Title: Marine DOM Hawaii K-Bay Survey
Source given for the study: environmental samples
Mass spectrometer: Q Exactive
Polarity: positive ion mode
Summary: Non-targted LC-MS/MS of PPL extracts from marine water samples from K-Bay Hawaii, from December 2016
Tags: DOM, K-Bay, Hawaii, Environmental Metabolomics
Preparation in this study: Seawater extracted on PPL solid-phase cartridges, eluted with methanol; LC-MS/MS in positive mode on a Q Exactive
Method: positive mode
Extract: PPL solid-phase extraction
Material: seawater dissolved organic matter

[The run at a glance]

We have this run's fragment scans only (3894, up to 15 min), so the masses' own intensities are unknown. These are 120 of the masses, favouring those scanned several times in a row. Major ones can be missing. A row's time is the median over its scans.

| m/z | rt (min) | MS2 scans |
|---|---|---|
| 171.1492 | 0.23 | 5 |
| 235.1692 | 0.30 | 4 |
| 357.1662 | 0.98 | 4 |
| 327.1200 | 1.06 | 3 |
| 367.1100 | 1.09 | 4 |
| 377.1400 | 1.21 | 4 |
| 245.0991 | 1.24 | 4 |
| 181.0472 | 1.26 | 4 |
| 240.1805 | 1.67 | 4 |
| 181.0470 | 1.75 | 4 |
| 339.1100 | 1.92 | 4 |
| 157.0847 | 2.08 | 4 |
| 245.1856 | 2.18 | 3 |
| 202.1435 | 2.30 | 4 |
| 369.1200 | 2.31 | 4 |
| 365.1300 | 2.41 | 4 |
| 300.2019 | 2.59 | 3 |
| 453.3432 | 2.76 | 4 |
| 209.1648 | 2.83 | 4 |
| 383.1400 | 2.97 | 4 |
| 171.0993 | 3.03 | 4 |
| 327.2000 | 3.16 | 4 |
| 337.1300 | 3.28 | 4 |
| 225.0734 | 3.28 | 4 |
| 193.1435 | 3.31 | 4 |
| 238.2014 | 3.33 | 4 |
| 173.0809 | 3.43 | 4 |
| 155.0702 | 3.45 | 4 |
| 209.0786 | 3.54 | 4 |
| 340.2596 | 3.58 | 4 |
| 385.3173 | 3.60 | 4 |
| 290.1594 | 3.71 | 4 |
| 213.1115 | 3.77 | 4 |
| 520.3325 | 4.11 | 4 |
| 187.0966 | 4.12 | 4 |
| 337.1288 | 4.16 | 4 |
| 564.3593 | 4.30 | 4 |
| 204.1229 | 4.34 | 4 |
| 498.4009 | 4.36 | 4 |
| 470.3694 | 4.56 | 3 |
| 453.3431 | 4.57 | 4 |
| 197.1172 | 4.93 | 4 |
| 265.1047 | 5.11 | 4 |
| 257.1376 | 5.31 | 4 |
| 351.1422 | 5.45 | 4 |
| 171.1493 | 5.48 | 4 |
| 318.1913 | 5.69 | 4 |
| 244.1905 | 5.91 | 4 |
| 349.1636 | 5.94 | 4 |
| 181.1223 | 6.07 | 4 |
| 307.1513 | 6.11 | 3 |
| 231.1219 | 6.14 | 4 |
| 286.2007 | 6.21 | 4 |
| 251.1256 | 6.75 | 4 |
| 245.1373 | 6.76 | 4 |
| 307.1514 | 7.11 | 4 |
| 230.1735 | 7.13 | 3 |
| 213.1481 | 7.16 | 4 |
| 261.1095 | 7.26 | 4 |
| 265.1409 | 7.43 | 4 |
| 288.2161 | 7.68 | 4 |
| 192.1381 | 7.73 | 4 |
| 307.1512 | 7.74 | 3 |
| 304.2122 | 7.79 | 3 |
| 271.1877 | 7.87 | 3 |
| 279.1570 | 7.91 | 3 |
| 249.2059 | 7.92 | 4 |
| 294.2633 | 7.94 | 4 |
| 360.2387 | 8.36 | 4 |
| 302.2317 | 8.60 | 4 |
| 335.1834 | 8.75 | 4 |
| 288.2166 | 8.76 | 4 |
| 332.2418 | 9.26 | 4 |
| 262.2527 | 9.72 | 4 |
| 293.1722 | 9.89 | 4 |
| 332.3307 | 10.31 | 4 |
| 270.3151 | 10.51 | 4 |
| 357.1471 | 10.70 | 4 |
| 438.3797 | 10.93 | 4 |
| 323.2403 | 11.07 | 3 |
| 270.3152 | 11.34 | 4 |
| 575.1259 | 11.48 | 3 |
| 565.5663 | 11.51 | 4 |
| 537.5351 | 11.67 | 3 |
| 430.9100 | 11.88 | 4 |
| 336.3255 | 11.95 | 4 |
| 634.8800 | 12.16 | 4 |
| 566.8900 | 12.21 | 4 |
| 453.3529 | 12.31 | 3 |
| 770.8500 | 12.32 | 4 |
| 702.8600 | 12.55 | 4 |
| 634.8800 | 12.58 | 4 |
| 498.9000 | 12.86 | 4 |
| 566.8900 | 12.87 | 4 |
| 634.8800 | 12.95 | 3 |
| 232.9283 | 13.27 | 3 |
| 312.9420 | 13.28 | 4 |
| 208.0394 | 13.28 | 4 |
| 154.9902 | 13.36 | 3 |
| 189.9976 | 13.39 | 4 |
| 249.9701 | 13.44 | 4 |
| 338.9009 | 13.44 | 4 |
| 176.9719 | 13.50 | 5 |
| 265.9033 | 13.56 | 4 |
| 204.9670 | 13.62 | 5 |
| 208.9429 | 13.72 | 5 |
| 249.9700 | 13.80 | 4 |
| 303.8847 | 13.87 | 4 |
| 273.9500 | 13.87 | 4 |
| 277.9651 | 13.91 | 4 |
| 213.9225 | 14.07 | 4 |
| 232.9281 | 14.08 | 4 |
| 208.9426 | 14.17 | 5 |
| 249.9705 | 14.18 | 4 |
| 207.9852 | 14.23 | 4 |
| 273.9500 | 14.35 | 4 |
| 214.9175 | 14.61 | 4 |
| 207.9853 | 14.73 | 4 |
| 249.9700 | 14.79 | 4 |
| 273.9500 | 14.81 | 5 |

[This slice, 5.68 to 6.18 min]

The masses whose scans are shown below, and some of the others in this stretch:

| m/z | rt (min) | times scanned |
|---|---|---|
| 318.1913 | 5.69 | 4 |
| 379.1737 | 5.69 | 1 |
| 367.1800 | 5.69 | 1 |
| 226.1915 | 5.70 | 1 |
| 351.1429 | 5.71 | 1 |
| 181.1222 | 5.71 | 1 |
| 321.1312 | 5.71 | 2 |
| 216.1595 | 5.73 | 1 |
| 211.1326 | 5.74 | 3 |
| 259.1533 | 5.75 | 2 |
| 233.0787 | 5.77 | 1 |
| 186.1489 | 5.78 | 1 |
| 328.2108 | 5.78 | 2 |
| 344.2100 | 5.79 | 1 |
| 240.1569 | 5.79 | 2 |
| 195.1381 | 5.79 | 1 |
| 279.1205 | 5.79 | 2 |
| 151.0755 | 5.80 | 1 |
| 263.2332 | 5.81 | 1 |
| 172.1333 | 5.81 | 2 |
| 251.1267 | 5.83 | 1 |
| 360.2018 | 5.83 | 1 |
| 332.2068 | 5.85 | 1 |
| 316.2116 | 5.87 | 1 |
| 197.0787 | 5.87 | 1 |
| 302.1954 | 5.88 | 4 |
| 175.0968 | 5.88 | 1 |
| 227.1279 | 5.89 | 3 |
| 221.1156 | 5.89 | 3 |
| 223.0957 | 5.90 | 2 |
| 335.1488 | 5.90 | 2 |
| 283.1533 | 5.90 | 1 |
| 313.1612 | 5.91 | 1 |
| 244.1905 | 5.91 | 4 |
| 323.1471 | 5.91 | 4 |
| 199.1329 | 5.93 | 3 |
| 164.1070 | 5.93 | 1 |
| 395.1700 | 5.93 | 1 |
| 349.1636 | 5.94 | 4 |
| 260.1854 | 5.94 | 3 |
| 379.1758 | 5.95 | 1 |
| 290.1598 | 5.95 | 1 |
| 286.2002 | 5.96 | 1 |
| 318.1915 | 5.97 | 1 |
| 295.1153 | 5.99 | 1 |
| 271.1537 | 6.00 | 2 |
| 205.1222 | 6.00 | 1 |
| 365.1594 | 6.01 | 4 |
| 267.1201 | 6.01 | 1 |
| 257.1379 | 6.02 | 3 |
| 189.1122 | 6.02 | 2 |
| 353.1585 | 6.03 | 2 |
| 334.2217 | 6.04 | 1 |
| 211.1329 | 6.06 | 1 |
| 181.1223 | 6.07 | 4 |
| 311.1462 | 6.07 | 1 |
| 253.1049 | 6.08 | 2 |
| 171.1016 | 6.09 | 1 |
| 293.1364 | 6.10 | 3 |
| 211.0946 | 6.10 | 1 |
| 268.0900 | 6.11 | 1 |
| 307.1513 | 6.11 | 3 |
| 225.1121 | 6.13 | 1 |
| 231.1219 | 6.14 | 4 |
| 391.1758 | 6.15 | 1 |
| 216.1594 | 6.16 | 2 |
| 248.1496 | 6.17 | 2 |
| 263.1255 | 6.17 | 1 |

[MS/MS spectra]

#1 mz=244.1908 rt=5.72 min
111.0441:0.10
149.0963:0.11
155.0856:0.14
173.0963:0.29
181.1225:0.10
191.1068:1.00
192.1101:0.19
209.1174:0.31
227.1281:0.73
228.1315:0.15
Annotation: Ion formula probably C13H26NO3+. A better scan would help confirm this. Much of the strong signal is not assigned to this ion.

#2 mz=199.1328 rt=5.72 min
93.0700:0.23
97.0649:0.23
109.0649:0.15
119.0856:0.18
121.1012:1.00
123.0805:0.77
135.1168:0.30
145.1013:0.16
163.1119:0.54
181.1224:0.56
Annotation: The ion is C11H19O3+.
Peaks:
- 93.0700: C7H9+
- 97.0649: C6H9O+
- 109.0649: C7H9O+ loss of C4H10O2
- 119.0856: C9H11+
- 121.1012: C9H13+ loss of C2H6O3
- 123.0805: C8H11O+ loss of C3H8O2
- 135.1168: C10H15+ loss of CH2O2 + H2O
- 145.1013: C11H13+ loss of 3 H2O
- 163.1119: C11H15O+ loss of 2 H2O
- 181.1224: C11H17O2+ loss of H2O

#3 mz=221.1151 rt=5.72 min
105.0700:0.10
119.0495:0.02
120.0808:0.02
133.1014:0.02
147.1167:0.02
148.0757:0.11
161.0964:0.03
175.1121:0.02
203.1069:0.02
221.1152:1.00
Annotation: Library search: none. No formula scored well.

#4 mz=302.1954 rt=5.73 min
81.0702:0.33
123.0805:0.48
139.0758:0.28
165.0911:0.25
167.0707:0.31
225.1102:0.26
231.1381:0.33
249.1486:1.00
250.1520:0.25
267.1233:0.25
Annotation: Ion formula probably C15H28NO5+. A better scan would help confirm this.
Peaks:
- 81.0702: C6H9+
- 123.0805: C8H11O+
- 139.0758: C8H11O2+
- 165.0911: C10H13O2+
- 231.1381: C15H19O2+
- 249.1486: C15H21O3+ loss of 2 H2O + NH3

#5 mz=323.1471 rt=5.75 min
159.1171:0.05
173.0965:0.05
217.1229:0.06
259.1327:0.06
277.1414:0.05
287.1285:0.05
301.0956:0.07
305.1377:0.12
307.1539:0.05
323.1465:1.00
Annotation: Ion formula probably C15H24NaO6+.
Peaks:
- 159.1171: C12H15+
- 173.0965: C12H13O+
- 217.1229: C14H17O2+
- 277.1414: C14H22NaO4+ loss of CH2O2
- 305.1377: C15H22NaO5+ loss of H2O
- 323.1465: C15H24NaO6+ (precursor)

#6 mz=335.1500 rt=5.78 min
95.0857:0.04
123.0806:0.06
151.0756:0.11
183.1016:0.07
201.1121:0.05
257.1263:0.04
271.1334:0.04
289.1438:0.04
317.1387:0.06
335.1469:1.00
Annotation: Ion C18H23O6+, likely [M+H]+ of C18H22O6; structure open.
Peaks:
- 95.0857: C7H11+
- 123.0806: C8H11O+
- 151.0756: C9H11O2+
- 183.1016: C10H15O3+
- 201.1121: C10H17O4+
- 271.1334: C17H19O3+ loss of CH2O2 + H2O
- 289.1438: C17H21O4+ loss of CH2O2
- 317.1387: C18H21O5+ loss of H2O
- 335.1469: C18H23O6+ (precursor)

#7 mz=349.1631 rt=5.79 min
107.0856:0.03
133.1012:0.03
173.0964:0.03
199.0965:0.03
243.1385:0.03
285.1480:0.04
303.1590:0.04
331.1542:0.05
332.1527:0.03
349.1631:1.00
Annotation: Ion formula probably C19H25O6+.
Peaks:
- 107.0856: C8H11+
- 133.1012: C10H13+
- 173.0964: C12H13O+
- 199.0965: C10H15O4+
- 243.1385: C16H19O2+
- 285.1480: C18H21O3+ loss of CH2O2 + H2O
- 303.1590: C18H23O4+ loss of CH2O2
- 331.1542: C19H23O5+ loss of H2O
- 349.1631: C19H25O6+ (precursor)

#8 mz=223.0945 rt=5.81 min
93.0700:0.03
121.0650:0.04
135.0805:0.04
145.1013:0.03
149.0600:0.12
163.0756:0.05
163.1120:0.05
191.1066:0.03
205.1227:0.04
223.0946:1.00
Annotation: Ion C10H16NaO4+, likely [M+Na]+ of C10H16O4; structure open.
Peaks:
- 93.0700: C7H9+
- 121.0650: C8H9O+
- 135.0805: C9H11O+
- 149.0600: C9H9O2+
- 163.0756: C10H11O2+
- 223.0946: C10H16NaO4+ (precursor)

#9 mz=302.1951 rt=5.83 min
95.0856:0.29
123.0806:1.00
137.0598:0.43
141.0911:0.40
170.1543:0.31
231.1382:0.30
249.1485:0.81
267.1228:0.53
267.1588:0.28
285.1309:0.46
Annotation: The ion is C15H28NO5+. A better scan would help confirm this.
Peaks:
- 95.0856: C7H11+
- 123.0806: C8H11O+
- 137.0598: C8H9O2+
- 141.0911: C8H13O2+
- 170.1543: C10H20NO+
- 231.1382: C15H19O2+
- 249.1485: C15H21O3+ loss of 2 H2O + NH3
- 267.1588: C15H23O4+ loss of H2O + NH3

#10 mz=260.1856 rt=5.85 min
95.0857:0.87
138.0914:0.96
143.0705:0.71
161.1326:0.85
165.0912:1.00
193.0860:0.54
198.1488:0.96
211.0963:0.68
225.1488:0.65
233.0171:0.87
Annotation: Ion formula probably C13H26NO4+.
Peaks:
- 95.0857: C7H11+
- 138.0914: C8H12NO+
- 143.0705: C7H11O3+
- 161.1326: C12H17+
- 165.0912: C10H13O2+
- 198.1488: C11H20NO2+ loss of C2H6O2
- 225.1488: C13H21O3+ loss of H2O + NH3

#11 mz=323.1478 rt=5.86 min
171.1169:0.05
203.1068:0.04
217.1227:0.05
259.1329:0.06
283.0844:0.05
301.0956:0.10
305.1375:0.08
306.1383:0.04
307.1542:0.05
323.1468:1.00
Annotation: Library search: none. No formula scored well. Losses from the precursor: H2O to 305.1375, CH2O2 + H2O to 259.1329. By mass alone: 171.1169 C13H15+.

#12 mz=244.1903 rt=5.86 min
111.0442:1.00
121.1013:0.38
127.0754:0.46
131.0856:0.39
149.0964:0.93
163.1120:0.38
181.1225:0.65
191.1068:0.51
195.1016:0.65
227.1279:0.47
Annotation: Ion formula probably C13H26NO3+.
Peaks:
- 111.0442: C6H7O2+
- 121.1013: C9H13+
- 127.0754: C7H11O2+
- 131.0856: C10H11+
- 149.0964: C10H13O+
- 163.1120: C11H15O+
- 181.1225: C11H17O2+

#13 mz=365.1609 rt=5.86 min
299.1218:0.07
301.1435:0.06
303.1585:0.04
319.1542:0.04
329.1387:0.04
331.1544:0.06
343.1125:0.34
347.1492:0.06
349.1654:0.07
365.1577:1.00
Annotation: Ion C19H25O7+, likely [M+H]+ of C19H24O7; structure open.

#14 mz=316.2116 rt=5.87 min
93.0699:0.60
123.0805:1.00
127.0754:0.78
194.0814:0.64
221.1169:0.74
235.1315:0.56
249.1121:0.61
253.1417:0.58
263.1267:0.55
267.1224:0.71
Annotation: Ion formula probably C16H30NO5+.
Peaks:
- 93.0699: C7H9+
- 123.0805: C8H11O+
- 127.0754: C7H11O2+
- 221.1169: C13H17O3+
Candidates for C16H26O5 [M+NH4]+, with the chance of each:
- 24% Artemether, COC1OC2OC3(C)CCC4C(C)CCC(C1C)C24OO3
- 4% COC(=O)C=C(C)C=CC1OC1(C)CCC(O)C(C)(C)O
- 72% not listed

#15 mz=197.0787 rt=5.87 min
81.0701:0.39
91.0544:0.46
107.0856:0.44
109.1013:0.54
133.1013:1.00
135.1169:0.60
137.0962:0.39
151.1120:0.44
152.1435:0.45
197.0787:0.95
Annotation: The ion is C8H14NaO4+. This ion alone may not settle the call.

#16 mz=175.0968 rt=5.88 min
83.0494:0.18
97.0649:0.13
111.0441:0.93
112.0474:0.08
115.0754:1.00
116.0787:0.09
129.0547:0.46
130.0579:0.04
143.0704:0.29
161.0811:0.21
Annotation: [M+H]+ of C8H14O4, probably Dimethyl adipate, COC(=O)CCCCC(=O)OC.
Peaks:
- 83.0494: C5H7O+ loss of C3H8O3
- 97.0649: C6H9O+ loss of C2H6O3
- 111.0441: C6H7O2+
- 115.0754: C6H11O2+ from *CCCCC(=O)OC
- 129.0547: C6H9O3+ loss of C2H6O
- 143.0704: C7H11O3+ loss of CH4O
- 161.0811: C7H13O4+ loss of CH2
Candidates for C8H14O4 [M+H]+, with the chance of each:
- 76% Dimethyl adipate, COC(=O)CCCCC(=O)OC
- 24% not listed

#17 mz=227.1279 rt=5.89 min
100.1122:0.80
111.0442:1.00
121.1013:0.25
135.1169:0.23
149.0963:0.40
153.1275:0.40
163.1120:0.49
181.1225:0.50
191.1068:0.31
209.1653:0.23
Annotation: Ion C12H19O4+, likely [M+H]+ of C12H18O4; structure open.
Peaks:
- 111.0442: C6H7O2+
- 121.1013: C9H13+
- 135.1169: C10H15+ loss of C2H4O4
- 149.0963: C10H13O+ loss of C2H6O3
- 153.1275: C10H17O+ loss of C2H2O3
- 163.1120: C11H15O+ loss of CH2O2 + H2O
- 181.1225: C11H17O2+ loss of CH2O2
- 191.1068: C12H15O2+ loss of 2 H2O

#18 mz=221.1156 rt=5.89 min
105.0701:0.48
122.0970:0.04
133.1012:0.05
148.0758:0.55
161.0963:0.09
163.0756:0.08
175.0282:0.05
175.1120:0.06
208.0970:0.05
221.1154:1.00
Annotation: Ion formula probably C11H18NaO3+. This ion alone may not settle the call.

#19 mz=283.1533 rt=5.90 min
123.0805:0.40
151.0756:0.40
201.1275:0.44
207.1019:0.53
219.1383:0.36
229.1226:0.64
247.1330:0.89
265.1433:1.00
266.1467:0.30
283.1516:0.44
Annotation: The ion is C15H23O5+.
Peaks:
- 123.0805: C8H11O+
- 151.0756: C9H11O2+
- 201.1275: C14H17O+
- 207.1019: C12H15O3+ loss of C3H8O2
- 219.1383: C14H19O2+ loss of CH2O2 + H2O
- 229.1226: C15H17O2+ loss of 3 H2O
- 247.1330: C15H19O3+ loss of 2 H2O
- 265.1433: C15H21O4+ loss of H2O
- 283.1516: C15H23O5+ (precursor)

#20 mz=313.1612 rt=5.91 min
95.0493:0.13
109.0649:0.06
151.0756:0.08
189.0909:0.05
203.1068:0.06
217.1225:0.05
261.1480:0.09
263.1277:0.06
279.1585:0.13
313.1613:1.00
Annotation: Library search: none. No formula scored well.

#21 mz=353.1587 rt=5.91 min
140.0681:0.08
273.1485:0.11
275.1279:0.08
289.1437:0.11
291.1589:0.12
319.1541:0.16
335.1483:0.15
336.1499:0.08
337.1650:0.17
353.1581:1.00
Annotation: Probably not a sample metabolite as such: calcium adduct ion, CaC12H29N2O7+.

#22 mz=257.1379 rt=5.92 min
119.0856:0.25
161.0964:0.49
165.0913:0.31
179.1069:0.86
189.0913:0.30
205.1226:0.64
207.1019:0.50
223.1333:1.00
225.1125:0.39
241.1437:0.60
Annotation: Ion formula probably C13H21O5+.
Peaks:
- 119.0856: C9H11+
- 161.0964: C11H13O+
- 165.0913: C10H13O2+ loss of C3H8O3
- 179.1069: C11H15O2+ loss of C2H6O3
- 189.0913: C12H13O2+
- 207.1019: C12H15O3+
- 225.1125: C12H17O4+ loss of CH4O

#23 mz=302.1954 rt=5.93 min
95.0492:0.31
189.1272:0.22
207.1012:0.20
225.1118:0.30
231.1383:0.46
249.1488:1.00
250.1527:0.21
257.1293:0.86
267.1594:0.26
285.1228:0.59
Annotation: Ion formula probably C15H28NO5+.
Peaks:
- 95.0492: C6H7O+
- 189.1272: C13H17O+
- 207.1012: C12H15O3+
- 225.1118: C12H17O4+
- 231.1383: C15H19O2+
- 249.1488: C15H21O3+ loss of 2 H2O + NH3
- 267.1594: C15H23O4+ loss of H2O + NH3

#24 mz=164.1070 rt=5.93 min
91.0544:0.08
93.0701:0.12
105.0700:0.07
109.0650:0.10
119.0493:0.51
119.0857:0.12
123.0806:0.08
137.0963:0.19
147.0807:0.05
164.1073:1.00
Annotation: The ion is C10H14NO+.
Peaks:
- 91.0544: C7H7+ loss of C3H7NO
- 93.0701: C7H9+ loss of C3H5NO
- 105.0700: C8H9+ loss of C2H5NO
- 109.0650: C7H9O+ loss of C3H5N
- 119.0493: C8H7O+ loss of C2H7N
- 119.0857: C9H11+ loss of CH3NO
- 123.0806: C8H11O+ loss of C2H3N
- 137.0963: C9H13O+ loss of HCN
- 147.0807: C10H11O+ loss of NH3
- 164.1073: C10H14NO+ (precursor)

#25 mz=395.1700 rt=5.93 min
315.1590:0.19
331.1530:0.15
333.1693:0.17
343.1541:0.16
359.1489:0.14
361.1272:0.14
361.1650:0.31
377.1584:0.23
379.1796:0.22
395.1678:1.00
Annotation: Ion C20H27O8+, likely [M+H]+ of C20H26O8; structure open.
Peaks:
- 315.1590: C19H23O4+ loss of CH4O4
- 331.1530: C19H23O5+ loss of CH2O2 + H2O
- 333.1693: C19H25O5+ loss of CH2O3
- 359.1489: C20H23O6+ loss of 2 H2O
- 361.1272: C19H21O7+
- 377.1584: C20H25O7+ loss of H2O
- 395.1678: C20H27O8+ (precursor)

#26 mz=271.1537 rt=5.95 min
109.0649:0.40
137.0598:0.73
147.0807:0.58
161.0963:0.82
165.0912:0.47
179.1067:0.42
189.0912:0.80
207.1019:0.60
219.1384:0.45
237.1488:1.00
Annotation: Ion formula probably C14H23O5+.
Peaks:
- 109.0649: C7H9O+
- 137.0598: C8H9O2+
- 147.0807: C10H11O+
- 161.0963: C11H13O+
- 165.0912: C10H13O2+
- 179.1067: C11H15O2+ loss of C3H8O3
- 189.0912: C12H13O2+
- 207.1019: C12H15O3+

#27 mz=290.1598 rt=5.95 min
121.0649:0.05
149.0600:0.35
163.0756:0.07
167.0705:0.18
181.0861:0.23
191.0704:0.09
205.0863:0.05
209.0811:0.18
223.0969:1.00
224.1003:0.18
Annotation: Ion C13H24NO6+, likely [M+NH4]+ of C13H20O6; structure open.
Peaks:
- 121.0649: C8H9O+
- 149.0600: C9H9O2+
- 163.0756: C10H11O2+
- 181.0861: C10H13O3+
- 191.0704: C11H11O3+
- 205.0863: C12H13O3+
- 209.0811: C11H13O4+
- 223.0969: C12H15O4+

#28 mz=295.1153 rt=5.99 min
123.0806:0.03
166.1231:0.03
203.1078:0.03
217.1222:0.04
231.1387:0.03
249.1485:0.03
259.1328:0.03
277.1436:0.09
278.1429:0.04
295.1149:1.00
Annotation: The ion is C13H20NaO6+. This ion alone may not settle the call.
Peaks:
- 123.0806: C8H11O+
- 203.1078: C13H15O2+
- 295.1149: C13H20NaO6+ (precursor)

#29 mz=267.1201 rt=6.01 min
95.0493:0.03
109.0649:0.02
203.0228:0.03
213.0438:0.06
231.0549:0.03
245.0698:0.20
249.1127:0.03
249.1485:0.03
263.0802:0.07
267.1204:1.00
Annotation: Ion formula probably C12H20NaO5+. This spectrum alone may not be enough to confirm it.

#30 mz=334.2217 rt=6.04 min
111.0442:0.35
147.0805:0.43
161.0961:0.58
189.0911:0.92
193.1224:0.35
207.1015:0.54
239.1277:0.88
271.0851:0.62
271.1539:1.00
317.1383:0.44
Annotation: Ion formula probably C16H32NO6+. This ion alone may not settle the call.
Peaks:
- 111.0442: C6H7O2+
- 147.0805: C10H11O+
- 161.0961: C11H13O+
- 239.1277: C13H19O4+
- 271.1539: C14H23O5+

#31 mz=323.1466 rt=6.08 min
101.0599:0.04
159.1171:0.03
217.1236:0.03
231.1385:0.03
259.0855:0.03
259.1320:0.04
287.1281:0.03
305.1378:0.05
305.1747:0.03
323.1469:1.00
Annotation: Ion formula probably C15H24NaO6+.
Peaks:
- 101.0599: C5H9O2+
- 159.1171: C12H15+
- 217.1236: C14H17O2+
- 231.1385: C15H19O2+
- 259.1320: C14H20NaO3+ loss of CH2O2 + H2O
- 305.1378: C15H22NaO5+ loss of H2O
- 323.1469: C15H24NaO6+ (precursor)

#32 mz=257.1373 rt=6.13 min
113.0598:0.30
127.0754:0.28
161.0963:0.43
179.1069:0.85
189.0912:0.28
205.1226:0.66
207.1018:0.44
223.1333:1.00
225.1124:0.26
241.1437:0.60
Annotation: Ion C13H21O5+, likely [M+H]+ of C13H20O5; structure open.
Peaks:
- 113.0598: C6H9O2+
- 127.0754: C7H11O2+
- 161.0963: C11H13O+
- 179.1069: C11H15O2+ loss of C2H6O3
- 189.0912: C12H13O2+
- 207.1018: C12H15O3+
- 225.1124: C12H17O4+ loss of CH4O

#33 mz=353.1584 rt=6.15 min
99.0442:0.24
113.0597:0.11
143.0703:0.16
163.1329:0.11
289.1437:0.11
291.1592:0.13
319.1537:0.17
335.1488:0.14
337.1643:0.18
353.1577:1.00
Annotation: Ion formula probably C18H25O7+. A better scan would help confirm this.
Peaks:
- 99.0442: C5H7O2+
- 113.0597: C6H9O2+
- 143.0703: C7H11O3+
- 163.1329: C8H19O3+
- 289.1437: C17H21O4+ loss of CH2O2 + H2O
- 291.1592: C17H23O4+ loss of CH2O3
- 335.1488: C18H23O6+ loss of H2O
- 353.1577: C18H25O7+ (precursor)

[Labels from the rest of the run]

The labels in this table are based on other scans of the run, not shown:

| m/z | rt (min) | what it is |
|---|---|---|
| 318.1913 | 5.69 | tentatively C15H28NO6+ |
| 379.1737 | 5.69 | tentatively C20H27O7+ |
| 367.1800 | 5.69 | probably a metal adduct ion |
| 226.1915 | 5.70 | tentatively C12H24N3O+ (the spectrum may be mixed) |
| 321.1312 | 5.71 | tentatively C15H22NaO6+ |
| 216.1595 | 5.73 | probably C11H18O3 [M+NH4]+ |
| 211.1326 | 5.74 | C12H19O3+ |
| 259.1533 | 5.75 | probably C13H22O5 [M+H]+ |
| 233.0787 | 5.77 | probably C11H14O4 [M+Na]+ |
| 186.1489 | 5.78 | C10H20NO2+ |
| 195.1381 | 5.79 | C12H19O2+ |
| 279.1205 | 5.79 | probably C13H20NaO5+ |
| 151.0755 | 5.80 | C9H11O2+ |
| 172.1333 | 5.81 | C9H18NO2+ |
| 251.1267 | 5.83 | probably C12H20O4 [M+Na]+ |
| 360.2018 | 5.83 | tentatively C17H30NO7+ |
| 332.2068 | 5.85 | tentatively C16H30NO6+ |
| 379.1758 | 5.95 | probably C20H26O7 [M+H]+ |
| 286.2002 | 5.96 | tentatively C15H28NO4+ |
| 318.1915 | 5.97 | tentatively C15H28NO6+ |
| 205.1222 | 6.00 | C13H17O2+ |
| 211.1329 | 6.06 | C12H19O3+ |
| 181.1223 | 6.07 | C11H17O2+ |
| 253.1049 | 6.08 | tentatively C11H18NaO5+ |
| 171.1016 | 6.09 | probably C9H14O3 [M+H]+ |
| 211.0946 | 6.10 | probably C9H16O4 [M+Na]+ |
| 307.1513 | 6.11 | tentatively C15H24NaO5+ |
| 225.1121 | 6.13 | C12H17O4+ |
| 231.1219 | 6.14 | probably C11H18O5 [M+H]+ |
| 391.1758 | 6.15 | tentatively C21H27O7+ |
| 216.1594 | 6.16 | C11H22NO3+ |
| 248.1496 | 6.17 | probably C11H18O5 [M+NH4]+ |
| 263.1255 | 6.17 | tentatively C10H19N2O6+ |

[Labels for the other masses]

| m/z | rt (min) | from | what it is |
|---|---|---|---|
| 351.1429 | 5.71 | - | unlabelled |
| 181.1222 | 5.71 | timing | probably [M+H-H2O]+ of the molecule that gives 216.1595 (C11H18O3) |
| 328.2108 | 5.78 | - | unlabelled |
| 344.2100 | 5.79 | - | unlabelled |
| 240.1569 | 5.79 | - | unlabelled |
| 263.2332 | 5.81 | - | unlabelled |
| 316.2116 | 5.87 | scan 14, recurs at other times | tentatively C16H30NO5+ (perhaps background, or a peak's tail) |
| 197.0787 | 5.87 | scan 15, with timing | probably [M+Na]+ of the molecule that gives 175.0968 (likely Dimethyl adipate), usually a lab contaminant |
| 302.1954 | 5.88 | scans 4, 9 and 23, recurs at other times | tentatively C15H28NO5+ (perhaps background, or a peak's tail) |
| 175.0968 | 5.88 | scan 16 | likely Dimethyl adipate, C8H14O4 [M+H]+, usually a lab contaminant |
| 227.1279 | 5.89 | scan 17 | probably C12H18O4 [M+H]+ |
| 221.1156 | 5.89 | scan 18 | tentatively C11H18NaO3+ |
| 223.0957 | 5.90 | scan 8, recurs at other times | probably C10H16O4 [M+Na]+ (perhaps background, or a peak's tail) |
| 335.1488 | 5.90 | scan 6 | probably C18H22O6 [M+H]+ |
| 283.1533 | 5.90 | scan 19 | C15H23O5+ |
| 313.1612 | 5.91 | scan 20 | unlabelled |
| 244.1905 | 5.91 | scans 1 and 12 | tentatively C13H26NO3+ (the spectrum may be mixed) |
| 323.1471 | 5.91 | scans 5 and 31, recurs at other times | tentatively C15H24NaO6+ (perhaps background, or a peak's tail) |
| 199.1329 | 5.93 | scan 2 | C11H19O3+ |
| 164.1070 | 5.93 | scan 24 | C10H14NO+ |
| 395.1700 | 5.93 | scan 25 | probably C20H26O8 [M+H]+ |
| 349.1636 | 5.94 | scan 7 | tentatively C19H25O6+ |
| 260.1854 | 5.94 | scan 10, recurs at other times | tentatively C13H26NO4+ (perhaps background, or a peak's tail) |
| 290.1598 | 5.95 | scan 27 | probably C13H20O6 [M+NH4]+ |
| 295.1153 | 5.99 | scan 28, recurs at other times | probably C13H20NaO6+ (perhaps background, or a peak's tail) |
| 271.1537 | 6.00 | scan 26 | tentatively C14H23O5+ |
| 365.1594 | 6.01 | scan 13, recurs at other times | probably C19H24O7 [M+H]+ (perhaps background, or a peak's tail) |
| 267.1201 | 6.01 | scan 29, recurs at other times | tentatively C12H20NaO5+ (perhaps background, or a peak's tail) |
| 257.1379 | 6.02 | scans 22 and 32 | probably C13H20O5 [M+H]+ |
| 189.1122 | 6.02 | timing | probably [M+H]+ of the molecule that gives 211.0946 (C9H16O4) |
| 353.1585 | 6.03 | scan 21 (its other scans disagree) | probably a calcium adduct ion |
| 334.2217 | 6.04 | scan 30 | tentatively C16H32NO6+ |
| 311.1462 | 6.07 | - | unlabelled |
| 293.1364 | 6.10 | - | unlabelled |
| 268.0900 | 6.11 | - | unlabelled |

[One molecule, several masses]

- At 5.73 min, 2 masses probably come from one molecule, C11H18O3: 216.1595 [M+NH4]+ and 181.1222 [M+H-H2O]+.
- At 5.88 min, 2 masses probably come from one molecule, likely Dimethyl adipate (C8H14O4), usually a lab contaminant: 175.0968 [M+H]+ and 197.0787 [M+Na]+.
- At 6.10 min, 2 masses probably come from one molecule, C9H16O4: 211.0946 [M+Na]+ and 189.1122 [M+H]+.